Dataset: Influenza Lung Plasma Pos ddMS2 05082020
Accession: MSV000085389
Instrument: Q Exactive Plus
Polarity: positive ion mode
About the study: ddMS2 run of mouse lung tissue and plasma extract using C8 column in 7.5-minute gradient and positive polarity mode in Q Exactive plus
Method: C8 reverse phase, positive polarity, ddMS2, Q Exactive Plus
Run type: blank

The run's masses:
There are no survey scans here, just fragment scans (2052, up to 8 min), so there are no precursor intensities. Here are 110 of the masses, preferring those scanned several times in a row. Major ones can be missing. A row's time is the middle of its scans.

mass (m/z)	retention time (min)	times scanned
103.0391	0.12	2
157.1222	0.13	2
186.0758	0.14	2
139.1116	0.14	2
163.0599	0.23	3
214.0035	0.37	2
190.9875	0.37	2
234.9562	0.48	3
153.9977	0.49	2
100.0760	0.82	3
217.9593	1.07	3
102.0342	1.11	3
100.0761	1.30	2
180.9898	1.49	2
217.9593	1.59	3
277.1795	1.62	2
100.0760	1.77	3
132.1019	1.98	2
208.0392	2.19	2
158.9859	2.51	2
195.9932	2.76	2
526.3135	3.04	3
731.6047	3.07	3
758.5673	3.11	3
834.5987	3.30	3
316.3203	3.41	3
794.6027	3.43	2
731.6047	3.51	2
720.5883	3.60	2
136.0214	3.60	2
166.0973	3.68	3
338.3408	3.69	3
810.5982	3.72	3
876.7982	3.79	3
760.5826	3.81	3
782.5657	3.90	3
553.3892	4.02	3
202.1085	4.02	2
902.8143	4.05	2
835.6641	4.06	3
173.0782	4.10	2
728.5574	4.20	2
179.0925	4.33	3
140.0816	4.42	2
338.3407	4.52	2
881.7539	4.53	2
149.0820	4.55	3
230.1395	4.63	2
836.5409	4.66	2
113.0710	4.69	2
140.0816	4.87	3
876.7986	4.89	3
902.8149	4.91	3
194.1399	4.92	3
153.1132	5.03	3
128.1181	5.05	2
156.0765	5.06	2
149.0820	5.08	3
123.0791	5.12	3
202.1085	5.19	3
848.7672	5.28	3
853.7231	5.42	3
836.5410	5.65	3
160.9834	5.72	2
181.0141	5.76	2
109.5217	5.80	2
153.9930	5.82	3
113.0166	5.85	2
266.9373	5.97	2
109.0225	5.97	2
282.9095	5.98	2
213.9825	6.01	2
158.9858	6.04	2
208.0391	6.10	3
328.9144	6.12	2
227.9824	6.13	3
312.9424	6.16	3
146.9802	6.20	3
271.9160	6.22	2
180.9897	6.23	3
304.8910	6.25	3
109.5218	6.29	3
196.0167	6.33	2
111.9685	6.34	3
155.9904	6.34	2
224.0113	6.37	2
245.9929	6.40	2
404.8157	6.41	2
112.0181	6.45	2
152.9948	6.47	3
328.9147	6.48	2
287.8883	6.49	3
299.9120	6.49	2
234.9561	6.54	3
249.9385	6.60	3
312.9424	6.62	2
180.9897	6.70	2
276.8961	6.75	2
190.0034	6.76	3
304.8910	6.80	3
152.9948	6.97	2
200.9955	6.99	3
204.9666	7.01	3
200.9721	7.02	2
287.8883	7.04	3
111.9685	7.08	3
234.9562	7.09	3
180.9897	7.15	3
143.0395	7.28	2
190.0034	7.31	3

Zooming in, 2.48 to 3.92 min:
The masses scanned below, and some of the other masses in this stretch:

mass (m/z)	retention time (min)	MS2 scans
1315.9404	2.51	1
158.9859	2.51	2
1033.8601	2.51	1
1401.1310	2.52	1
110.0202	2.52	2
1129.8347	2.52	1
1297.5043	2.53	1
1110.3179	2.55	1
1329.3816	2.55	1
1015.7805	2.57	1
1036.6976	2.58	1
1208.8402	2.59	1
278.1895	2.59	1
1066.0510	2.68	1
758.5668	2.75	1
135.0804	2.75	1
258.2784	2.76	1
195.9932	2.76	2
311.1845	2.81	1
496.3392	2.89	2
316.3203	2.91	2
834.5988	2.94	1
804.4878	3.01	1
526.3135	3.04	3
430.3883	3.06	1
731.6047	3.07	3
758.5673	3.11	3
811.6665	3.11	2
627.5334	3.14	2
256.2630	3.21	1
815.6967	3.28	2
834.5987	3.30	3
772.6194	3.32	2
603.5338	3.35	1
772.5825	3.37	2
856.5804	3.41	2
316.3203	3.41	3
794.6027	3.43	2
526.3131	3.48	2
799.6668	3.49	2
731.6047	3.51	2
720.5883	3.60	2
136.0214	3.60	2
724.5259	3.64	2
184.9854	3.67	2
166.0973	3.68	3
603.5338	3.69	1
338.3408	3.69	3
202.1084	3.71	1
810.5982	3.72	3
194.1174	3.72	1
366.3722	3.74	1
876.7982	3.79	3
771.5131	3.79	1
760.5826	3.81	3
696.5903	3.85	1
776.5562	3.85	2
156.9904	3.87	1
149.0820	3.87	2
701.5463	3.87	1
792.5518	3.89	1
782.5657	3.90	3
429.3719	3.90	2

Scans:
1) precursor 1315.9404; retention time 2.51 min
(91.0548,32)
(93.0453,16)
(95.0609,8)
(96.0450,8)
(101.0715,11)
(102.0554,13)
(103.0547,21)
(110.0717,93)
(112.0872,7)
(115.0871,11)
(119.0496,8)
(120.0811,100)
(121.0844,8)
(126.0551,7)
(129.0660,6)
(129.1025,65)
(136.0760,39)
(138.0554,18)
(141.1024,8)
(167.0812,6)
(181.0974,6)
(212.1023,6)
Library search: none. Formula: undetermined. Fragments with one fitting formula: 138.0554 C7H8NO2+, 136.0760 C8H10NO+, 129.0660 C5H9N2O2+, 120.0811 C8H10N+, 115.0871 C5H11N2O+, 112.0872 C5H10N3+, 110.0717 C5H8N3+, 103.0547 C8H7+, 102.0554 C4H8NO2+, 101.0715 C4H9N2O+, 96.0450 C5H6NO+, 95.0609 C5H7N2+, 93.0453 C5H5N2+, 91.0548 C7H7+. Possible markers: 136.0760 (tyrosine immonium), 120.0811 (phenylalanine immonium), 110.0717 (histidine immonium).

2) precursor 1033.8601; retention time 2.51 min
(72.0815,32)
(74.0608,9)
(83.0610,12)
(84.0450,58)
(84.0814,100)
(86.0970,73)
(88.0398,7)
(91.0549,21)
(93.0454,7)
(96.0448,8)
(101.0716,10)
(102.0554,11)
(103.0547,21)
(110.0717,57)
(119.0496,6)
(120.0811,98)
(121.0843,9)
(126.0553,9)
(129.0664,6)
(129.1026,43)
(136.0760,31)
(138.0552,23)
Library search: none. Formula: undetermined. Fragments with one fitting formula: 129.1026 C6H13N2O+, 129.0664 C5H9N2O2+, 126.0553 C6H8NO2+, 120.0811 C8H10N+, 110.0717 C5H8N3+, 103.0547 C8H7+, 102.0554 C4H8NO2+, 101.0716 C4H9N2O+, 96.0448 C5H6NO+, 93.0454 C5H5N2+, 91.0549 C7H7+, 88.0398 C3H6NO2+, 86.0970 C5H12N+, 84.0814 C5H10N+, 84.0450 C4H6NO+, 83.0610 C4H7N2+, 74.0608 C3H8NO+, 72.0815 C4H10N+. Possible markers: 120.0811 (phenylalanine immonium), 110.0717 (histidine immonium), 91.0549 (benzyl or tropylium).

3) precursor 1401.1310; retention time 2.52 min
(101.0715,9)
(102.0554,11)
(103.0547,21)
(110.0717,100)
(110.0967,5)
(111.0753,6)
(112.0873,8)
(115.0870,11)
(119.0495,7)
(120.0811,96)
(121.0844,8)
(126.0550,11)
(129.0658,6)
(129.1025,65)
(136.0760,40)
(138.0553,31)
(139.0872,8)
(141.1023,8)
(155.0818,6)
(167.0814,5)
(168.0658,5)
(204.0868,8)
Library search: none. Formula: undetermined. Fragments with one fitting formula: 139.0872 C7H11N2O+, 129.0658 C5H9N2O2+, 120.0811 C8H10N+, 115.0870 C5H11N2O+, 112.0873 C5H10N3+, 110.0967 C7H12N+, 110.0717 C5H8N3+, 103.0547 C8H7+, 102.0554 C4H8NO2+, 101.0715 C4H9N2O+. Possible markers: 120.0811 (phenylalanine immonium), 110.0717 (histidine immonium).

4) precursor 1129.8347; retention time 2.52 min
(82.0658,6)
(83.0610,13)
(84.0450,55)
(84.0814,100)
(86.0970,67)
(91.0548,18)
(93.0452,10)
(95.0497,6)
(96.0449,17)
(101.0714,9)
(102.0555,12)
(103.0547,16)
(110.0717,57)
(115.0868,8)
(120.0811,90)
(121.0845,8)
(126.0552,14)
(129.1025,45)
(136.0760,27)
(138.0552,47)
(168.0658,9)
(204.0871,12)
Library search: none. Formula: undetermined. Fragments with one fitting formula: 120.0811 C8H10N+, 115.0868 C5H11N2O+, 110.0717 C5H8N3+, 103.0547 C8H7+, 102.0555 C4H8NO2+, 101.0714 C4H9N2O+, 96.0449 C5H6NO+, 95.0497 C6H7O+, 93.0452 C5H5N2+, 91.0548 C7H7+, 86.0970 C5H12N+, 84.0814 C5H10N+, 84.0450 C4H6NO+, 83.0610 C4H7N2+, 82.0658 C5H8N+. Possible markers: 120.0811 (phenylalanine immonium), 110.0717 (histidine immonium), 91.0548 (benzyl or tropylium).

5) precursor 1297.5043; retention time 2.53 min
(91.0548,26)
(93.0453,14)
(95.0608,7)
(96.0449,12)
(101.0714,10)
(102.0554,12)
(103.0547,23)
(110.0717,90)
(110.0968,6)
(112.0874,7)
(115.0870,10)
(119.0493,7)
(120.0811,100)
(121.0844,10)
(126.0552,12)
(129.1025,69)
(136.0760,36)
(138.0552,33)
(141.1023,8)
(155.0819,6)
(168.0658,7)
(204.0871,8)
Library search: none. Formula: undetermined. Fragments with one fitting formula: 120.0811 C8H10N+, 115.0870 C5H11N2O+, 112.0874 C5H10N3+, 110.0968 C7H12N+, 110.0717 C5H8N3+, 103.0547 C8H7+, 102.0554 C4H8NO2+, 101.0714 C4H9N2O+, 96.0449 C5H6NO+, 95.0608 C5H7N2+, 93.0453 C5H5N2+, 91.0548 C7H7+. Possible markers: 120.0811 (phenylalanine immonium), 110.0717 (histidine immonium), 91.0548 (benzyl or tropylium).

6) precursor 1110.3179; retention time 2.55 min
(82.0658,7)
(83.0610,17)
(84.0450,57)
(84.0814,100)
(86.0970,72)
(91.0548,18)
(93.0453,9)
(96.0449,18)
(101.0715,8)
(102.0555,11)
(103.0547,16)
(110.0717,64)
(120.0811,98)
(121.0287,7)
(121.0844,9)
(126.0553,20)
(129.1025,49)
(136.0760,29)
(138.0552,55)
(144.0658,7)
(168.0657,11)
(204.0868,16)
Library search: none. Formula: undetermined. Fragments with one fitting formula: 144.0658 C6H10NO3+, 136.0760 C8H10NO+, 126.0553 C6H8NO2+, 120.0811 C8H10N+, 110.0717 C5H8N3+, 103.0547 C8H7+, 102.0555 C4H8NO2+, 101.0715 C4H9N2O+, 96.0449 C5H6NO+, 93.0453 C5H5N2+, 91.0548 C7H7+, 86.0970 C5H12N+, 84.0814 C5H10N+, 84.0450 C4H6NO+, 83.0610 C4H7N2+, 82.0658 C5H8N+. Possible markers: 136.0760 (tyrosine immonium), 120.0811 (phenylalanine immonium), 110.0717 (histidine immonium).

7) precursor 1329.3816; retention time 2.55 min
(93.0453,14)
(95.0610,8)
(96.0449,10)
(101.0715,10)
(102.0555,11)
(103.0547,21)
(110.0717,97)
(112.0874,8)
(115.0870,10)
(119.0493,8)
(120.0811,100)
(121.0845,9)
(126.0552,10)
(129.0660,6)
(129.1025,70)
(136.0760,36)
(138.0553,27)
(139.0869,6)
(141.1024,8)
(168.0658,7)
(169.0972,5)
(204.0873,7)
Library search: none. Formula: undetermined. Fragments with one fitting formula: 136.0760 C8H10NO+, 129.0660 C5H9N2O2+, 120.0811 C8H10N+, 115.0870 C5H11N2O+, 112.0874 C5H10N3+, 110.0717 C5H8N3+, 103.0547 C8H7+, 102.0555 C4H8NO2+, 101.0715 C4H9N2O+, 96.0449 C5H6NO+, 95.0610 C5H7N2+, 93.0453 C5H5N2+. Possible markers: 136.0760 (tyrosine immonium), 120.0811 (phenylalanine immonium), 110.0717 (histidine immonium).

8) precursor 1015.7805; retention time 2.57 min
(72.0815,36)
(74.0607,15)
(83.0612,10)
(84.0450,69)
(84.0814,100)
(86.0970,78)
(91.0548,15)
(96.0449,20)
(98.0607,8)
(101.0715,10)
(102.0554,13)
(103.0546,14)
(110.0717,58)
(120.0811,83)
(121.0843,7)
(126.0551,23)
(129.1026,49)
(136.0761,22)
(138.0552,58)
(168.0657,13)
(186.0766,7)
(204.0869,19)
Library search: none. Formula: undetermined. Fragments with one fitting formula: 136.0761 C8H10NO+, 129.1026 C6H13N2O+, 120.0811 C8H10N+, 110.0717 C5H8N3+, 103.0546 C8H7+, 102.0554 C4H8NO2+, 101.0715 C4H9N2O+, 98.0607 C5H8NO+, 96.0449 C5H6NO+, 91.0548 C7H7+, 86.0970 C5H12N+, 84.0814 C5H10N+, 84.0450 C4H6NO+, 83.0612 C4H7N2+, 74.0607 C3H8NO+, 72.0815 C4H10N+. Possible markers: 136.0761 (tyrosine immonium), 120.0811 (phenylalanine immonium), 110.0717 (histidine immonium).

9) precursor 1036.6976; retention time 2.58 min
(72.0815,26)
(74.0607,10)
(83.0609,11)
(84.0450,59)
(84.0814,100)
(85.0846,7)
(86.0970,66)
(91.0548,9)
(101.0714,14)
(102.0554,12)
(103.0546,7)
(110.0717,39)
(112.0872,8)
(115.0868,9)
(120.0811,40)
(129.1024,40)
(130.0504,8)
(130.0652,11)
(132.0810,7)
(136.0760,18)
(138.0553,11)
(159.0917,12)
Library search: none. Formula: undetermined. Fragments with one fitting formula: 159.0917 C10H11N2+, 138.0553 C7H8NO2+, 136.0760 C8H10NO+, 132.0810 C9H10N+, 130.0652 C9H8N+, 130.0504 C5H8NO3+, 120.0811 C8H10N+, 115.0868 C5H11N2O+, 112.0872 C5H10N3+, 110.0717 C5H8N3+, 103.0546 C8H7+, 102.0554 C4H8NO2+, 101.0714 C4H9N2O+, 91.0548 C7H7+, 86.0970 C5H12N+, 84.0814 C5H10N+, 84.0450 C4H6NO+, 83.0609 C4H7N2+, 74.0607 C3H8NO+, 72.0815 C4H10N+. Possible markers: 136.0760 (tyrosine immonium), 120.0811 (phenylalanine immonium), 110.0717 (histidine immonium).

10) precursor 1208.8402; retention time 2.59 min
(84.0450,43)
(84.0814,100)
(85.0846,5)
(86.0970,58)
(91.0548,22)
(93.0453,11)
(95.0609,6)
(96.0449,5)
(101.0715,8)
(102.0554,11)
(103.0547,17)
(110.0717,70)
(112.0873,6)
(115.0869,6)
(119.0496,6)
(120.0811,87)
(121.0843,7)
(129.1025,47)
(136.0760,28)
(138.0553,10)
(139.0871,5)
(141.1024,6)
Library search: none. Formula: undetermined. Fragments with one fitting formula: 138.0553 C7H8NO2+, 120.0811 C8H10N+, 115.0869 C5H11N2O+, 112.0873 C5H10N3+, 110.0717 C5H8N3+, 103.0547 C8H7+, 102.0554 C4H8NO2+, 101.0715 C4H9N2O+, 96.0449 C5H6NO+, 95.0609 C5H7N2+, 93.0453 C5H5N2+, 91.0548 C7H7+, 86.0970 C5H12N+, 84.0814 C5H10N+, 84.0450 C4H6NO+. Possible markers: 120.0811 (phenylalanine immonium), 110.0717 (histidine immonium), 91.0548 (benzyl or tropylium).

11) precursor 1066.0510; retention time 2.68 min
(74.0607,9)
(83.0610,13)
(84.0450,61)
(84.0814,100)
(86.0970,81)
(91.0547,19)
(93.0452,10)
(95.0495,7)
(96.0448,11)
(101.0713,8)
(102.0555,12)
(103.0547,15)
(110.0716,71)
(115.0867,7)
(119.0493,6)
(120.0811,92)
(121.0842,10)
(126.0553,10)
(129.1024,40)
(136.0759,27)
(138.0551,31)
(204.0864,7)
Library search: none. Formula: undetermined. Fragments with one fitting formula: 126.0553 C6H8NO2+, 120.0811 C8H10N+, 115.0867 C5H11N2O+, 110.0716 C5H8N3+, 103.0547 C8H7+, 102.0555 C4H8NO2+, 101.0713 C4H9N2O+, 96.0448 C5H6NO+, 95.0495 C6H7O+, 93.0452 C5H5N2+, 91.0547 C7H7+, 86.0970 C5H12N+, 84.0814 C5H10N+, 84.0450 C4H6NO+, 83.0610 C4H7N2+, 74.0607 C3H8NO+. Possible markers: 120.0811 (phenylalanine immonium), 110.0716 (histidine immonium), 91.0547 (benzyl or tropylium).

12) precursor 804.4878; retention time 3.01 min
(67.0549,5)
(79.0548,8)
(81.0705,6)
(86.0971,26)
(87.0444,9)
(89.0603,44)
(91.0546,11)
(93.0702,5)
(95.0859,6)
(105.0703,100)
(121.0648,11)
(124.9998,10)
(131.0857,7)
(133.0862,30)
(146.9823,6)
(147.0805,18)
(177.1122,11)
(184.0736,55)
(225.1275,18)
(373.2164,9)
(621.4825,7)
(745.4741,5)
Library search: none. Formula: undetermined. Fragments with one fitting formula: 131.0857 C10H11+, 105.0703 C8H9+, 95.0859 C7H11+, 91.0546 C7H7+, 89.0603 C4H9O2+, 87.0444 C4H7O2+, 86.0971 C5H12N+, 81.0705 C6H9+, 79.0548 C6H7+. Possible markers: 89.0603 (polyethylene glycol unit).

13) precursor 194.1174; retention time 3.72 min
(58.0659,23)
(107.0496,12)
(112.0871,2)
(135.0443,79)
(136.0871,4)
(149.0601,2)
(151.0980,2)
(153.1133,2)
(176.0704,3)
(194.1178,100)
Ion C11H16NO2+, likely [M]+ of C11H16NO2; structure open. (p = 0.87).
Structure candidates for C11H16NO2 [M]+, most likely first:
- (4-carboxyphenyl)methyl-trimethylazanium, C[N+](C)(C)Cc1ccc(C(=O)O)cc1: 57%
- (3-carboxyphenyl)methyl-trimethylazanium, C[N+](C)(C)Cc1cccc(C(=O)O)c1: 6%
- not listed: 37%
Peak formulas, by exact mass:
- 194.1178 C11H16NO2+ precursor
- 135.0443 C8H7O2+ (loss of C3H9N)
- 107.0496 C7H7O+ (loss of C4H9NO)
- 58.0659 C3H8N+

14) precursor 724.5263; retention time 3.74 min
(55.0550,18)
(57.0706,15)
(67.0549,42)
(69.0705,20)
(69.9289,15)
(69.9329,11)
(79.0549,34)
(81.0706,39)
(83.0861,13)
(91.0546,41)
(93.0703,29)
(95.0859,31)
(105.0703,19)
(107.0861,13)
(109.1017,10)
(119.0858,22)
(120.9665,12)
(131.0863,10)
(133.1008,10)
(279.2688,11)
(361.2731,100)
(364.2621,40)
Ion formula C41H75NO7P+; adduct and structure open. (p = 1.00). Class: Glycerophospholipids.
Peak formulas, by exact mass:
- 364.2621 C18H39NO4P+
- 279.2688 C19H35O+
- 133.1008 C10H13+
- 131.0863 C10H11+
- 119.0858 C9H11+
- 109.1017 C8H13+
- 107.0861 C8H11+
- 105.0703 C8H9+
- 95.0859 C7H11+
- 93.0703 C7H9+
- 91.0546 C7H7+
- 83.0861 C6H11+
- 81.0706 C6H9+
- 79.0549 C6H7+
- 69.0705 C5H9+
- 67.0549 C5H7+
- 57.0706 C4H9+
- 55.0550 C4H7+

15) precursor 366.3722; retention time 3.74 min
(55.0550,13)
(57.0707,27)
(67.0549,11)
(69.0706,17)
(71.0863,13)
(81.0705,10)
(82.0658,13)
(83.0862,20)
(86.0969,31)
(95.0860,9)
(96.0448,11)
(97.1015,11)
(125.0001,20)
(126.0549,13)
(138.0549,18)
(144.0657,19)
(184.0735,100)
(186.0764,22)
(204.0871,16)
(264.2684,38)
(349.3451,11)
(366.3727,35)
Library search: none. Formula: undetermined. Fragments with one fitting formula: 144.0657 C6H10NO3+, 97.1015 C7H13+, 96.0448 C5H6NO+, 95.0860 C7H11+, 86.0969 C5H12N+, 83.0862 C6H11+, 82.0658 C5H8N+, 81.0705 C6H9+, 71.0863 C5H11+, 69.0706 C5H9+, 67.0549 C5H7+, 57.0707 C4H9+, 55.0550 C4H7+.

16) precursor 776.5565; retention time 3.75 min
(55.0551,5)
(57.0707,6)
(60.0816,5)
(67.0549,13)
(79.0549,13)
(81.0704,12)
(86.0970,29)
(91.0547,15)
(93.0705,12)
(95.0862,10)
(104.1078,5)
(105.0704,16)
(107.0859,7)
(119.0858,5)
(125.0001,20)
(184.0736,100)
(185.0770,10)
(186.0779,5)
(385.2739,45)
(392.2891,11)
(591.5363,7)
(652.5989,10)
Tentative composition C45H79NO7P+. (p = 0.85).
Peak formulas, by exact mass:
- 591.5363 C38H71O4+
- 184.0736 C5H15NO4P+
- 125.0001 C2H6O4P+
- 119.0858 C9H11+
- 107.0859 C8H11+
- 105.0704 C8H9+
- 104.1078 C5H14NO+
- 95.0862 C7H11+
- 93.0705 C7H9+
- 91.0547 C7H7+
- 86.0970 C5H12N+
- 81.0704 C6H9+
- 79.0549 C6H7+
- 67.0549 C5H7+
- 60.0816 C3H10N+
- 57.0707 C4H9+
- 55.0551 C4H7+

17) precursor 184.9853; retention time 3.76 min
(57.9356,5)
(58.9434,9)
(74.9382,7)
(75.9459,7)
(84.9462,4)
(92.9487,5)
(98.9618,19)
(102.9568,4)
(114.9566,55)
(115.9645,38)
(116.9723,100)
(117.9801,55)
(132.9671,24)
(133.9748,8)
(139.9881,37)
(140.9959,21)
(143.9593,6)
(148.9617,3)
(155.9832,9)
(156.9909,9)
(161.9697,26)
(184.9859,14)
Reads as inorganic or metal-containing ion. (p = 0.80)

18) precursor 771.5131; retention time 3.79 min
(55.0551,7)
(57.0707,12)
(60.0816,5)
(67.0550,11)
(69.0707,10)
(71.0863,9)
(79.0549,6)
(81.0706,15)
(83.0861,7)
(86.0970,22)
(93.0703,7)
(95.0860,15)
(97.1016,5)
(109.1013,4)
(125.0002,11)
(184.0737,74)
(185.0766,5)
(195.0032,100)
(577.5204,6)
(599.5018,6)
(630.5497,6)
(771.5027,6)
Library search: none. Formula: undetermined. Fragments with one fitting formula: 97.1016 C7H13+, 95.0860 C7H11+, 93.0703 C7H9+, 86.0970 C5H12N+, 83.0861 C6H11+, 81.0706 C6H9+, 79.0549 C6H7+, 71.0863 C5H11+, 69.0707 C5H9+, 67.0550 C5H7+, 57.0707 C4H9+, 55.0551 C4H7+.

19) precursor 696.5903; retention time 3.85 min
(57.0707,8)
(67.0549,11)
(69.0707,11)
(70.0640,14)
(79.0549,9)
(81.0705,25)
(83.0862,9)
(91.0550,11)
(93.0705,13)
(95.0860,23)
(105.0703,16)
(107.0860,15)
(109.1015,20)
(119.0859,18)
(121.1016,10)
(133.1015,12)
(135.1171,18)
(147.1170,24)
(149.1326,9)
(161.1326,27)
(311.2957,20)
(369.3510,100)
Ion C45H78NO4+, likely [M+NH4]+ of C45H74O4; structure open. (p = 0.85). Class: Steroids and steroid derivatives.
Peak formulas, by exact mass:
- 311.2957 C20H39O2+
- 161.1326 C12H17+
- 149.1326 C11H17+
- 147.1170 C11H15+
- 135.1171 C10H15+
- 133.1015 C10H13+
- 121.1016 C9H13+
- 119.0859 C9H11+
- 109.1015 C8H13+
- 107.0860 C8H11+
- 105.0703 C8H9+
- 95.0860 C7H11+
- 93.0705 C7H9+
- 91.0550 C7H7+
- 83.0862 C6H11+
- 81.0705 C6H9+
- 79.0549 C6H7+
- 69.0707 C5H9+
- 67.0549 C5H7+
- 57.0707 C4H9+

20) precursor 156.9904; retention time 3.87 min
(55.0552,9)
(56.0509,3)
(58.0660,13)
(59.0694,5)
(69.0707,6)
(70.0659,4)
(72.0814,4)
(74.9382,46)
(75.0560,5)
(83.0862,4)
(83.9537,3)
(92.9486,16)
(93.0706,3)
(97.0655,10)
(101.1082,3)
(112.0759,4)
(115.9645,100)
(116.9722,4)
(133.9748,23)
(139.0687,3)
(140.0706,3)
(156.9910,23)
Reads as inorganic or metal-containing ion. (p = 0.80)

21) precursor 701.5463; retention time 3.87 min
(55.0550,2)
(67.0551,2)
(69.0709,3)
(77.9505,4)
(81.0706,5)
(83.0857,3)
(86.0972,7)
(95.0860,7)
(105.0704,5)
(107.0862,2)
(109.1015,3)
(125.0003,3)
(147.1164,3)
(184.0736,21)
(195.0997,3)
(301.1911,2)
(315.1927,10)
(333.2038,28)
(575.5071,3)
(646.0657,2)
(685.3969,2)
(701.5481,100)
Appears at about the same time as scan 19, and together they fit one molecule, C45H74O4, as [M+NH4]+ there and [M+Na]+ here. Going by this scan only: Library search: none. Formula: undetermined. Fragments with one fitting formula: 109.1015 C8H13+, 107.0862 C8H11+, 105.0704 C8H9+, 95.0860 C7H11+, 86.0972 C5H12N+, 83.0857 C6H11+, 81.0706 C6H9+, 69.0709 C5H9+, 67.0551 C5H7+, 55.0550 C4H7+.

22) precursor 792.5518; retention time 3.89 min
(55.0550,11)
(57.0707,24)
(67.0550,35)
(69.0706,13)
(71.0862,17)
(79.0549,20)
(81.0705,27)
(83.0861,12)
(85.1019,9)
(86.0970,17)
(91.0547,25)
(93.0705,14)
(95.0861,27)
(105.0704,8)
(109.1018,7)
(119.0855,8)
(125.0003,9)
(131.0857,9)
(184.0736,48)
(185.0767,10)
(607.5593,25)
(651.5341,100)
Tentative composition C45H79NO8P+. (p = 0.85). Class: Glycerophospholipids.
Peak formulas, by exact mass:
- 184.0736 C5H15NO4P+
- 131.0857 C10H11+
- 125.0003 C2H6O4P+
- 119.0855 C9H11+
- 109.1018 C8H13+
- 105.0704 C8H9+
- 95.0861 C7H11+
- 93.0705 C7H9+
- 91.0547 C7H7+
- 86.0970 C5H12N+
- 85.1019 C6H13+
- 83.0861 C6H11+
- 81.0705 C6H9+
- 79.0549 C6H7+
- 71.0862 C5H11+
- 69.0706 C5H9+
- 67.0550 C5H7+
- 57.0707 C4H9+
- 55.0550 C4H7+

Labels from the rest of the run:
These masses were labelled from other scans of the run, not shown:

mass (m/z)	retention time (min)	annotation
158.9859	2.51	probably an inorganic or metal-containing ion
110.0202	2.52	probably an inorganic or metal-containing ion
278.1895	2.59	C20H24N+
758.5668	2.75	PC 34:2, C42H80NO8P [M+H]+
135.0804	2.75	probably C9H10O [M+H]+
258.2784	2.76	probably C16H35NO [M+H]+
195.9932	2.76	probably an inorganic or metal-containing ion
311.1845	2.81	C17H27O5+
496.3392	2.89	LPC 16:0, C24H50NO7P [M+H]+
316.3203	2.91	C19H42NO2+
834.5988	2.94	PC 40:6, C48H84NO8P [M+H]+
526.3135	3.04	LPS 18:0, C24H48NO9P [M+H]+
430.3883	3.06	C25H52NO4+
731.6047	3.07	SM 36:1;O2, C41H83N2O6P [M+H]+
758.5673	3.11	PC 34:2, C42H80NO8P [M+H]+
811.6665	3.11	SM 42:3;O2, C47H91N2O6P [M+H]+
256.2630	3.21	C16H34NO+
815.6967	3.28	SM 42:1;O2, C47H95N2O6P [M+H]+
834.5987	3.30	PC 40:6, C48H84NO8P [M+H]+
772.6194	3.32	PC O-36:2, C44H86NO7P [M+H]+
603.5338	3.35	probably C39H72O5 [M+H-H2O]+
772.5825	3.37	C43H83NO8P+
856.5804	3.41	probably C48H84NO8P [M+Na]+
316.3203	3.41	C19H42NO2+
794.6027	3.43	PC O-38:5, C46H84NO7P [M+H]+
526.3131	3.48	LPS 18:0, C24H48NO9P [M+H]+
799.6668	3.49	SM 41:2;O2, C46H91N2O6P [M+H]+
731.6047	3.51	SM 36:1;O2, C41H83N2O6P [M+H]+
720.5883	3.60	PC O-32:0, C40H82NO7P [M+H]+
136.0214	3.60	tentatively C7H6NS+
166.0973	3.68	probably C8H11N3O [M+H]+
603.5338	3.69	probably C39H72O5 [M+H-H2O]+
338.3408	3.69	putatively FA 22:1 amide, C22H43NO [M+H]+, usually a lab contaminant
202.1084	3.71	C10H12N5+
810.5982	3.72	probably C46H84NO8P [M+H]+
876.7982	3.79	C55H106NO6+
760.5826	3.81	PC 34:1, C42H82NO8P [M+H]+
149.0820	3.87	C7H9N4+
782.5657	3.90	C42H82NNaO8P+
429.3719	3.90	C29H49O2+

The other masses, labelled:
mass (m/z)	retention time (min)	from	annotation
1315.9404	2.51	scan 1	unlabelled
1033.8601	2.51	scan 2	unlabelled
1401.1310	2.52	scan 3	unlabelled
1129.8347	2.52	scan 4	unlabelled
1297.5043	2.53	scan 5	unlabelled
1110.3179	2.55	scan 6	unlabelled
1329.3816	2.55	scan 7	unlabelled
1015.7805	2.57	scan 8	unlabelled
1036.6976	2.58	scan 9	unlabelled
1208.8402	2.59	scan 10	unlabelled
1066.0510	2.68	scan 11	unlabelled
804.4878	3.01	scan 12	unlabelled
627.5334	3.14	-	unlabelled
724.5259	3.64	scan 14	C41H75NO7P+
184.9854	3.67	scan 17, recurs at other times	probably an inorganic or metal-containing ion (perhaps background, or a peak's tail)
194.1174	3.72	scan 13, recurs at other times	probably C11H16NO2 [M]+ (perhaps background, or a peak's tail)
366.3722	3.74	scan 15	unlabelled
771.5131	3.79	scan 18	unlabelled
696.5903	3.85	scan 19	probably C45H74O4 [M+NH4]+
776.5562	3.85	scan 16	tentatively C45H79NO7P+
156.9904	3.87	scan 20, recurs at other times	probably an inorganic or metal-containing ion (perhaps background, or a peak's tail)
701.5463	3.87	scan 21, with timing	probably [M+Na]+ of the molecule that gives 696.5903 (C45H74O4)
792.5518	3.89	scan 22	tentatively C45H79NO8P+

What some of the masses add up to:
- At 3.85 min, 2 masses probably come from one molecule, C45H74O4: 696.5903 [M+NH4]+ and 701.5463 [M+Na]+.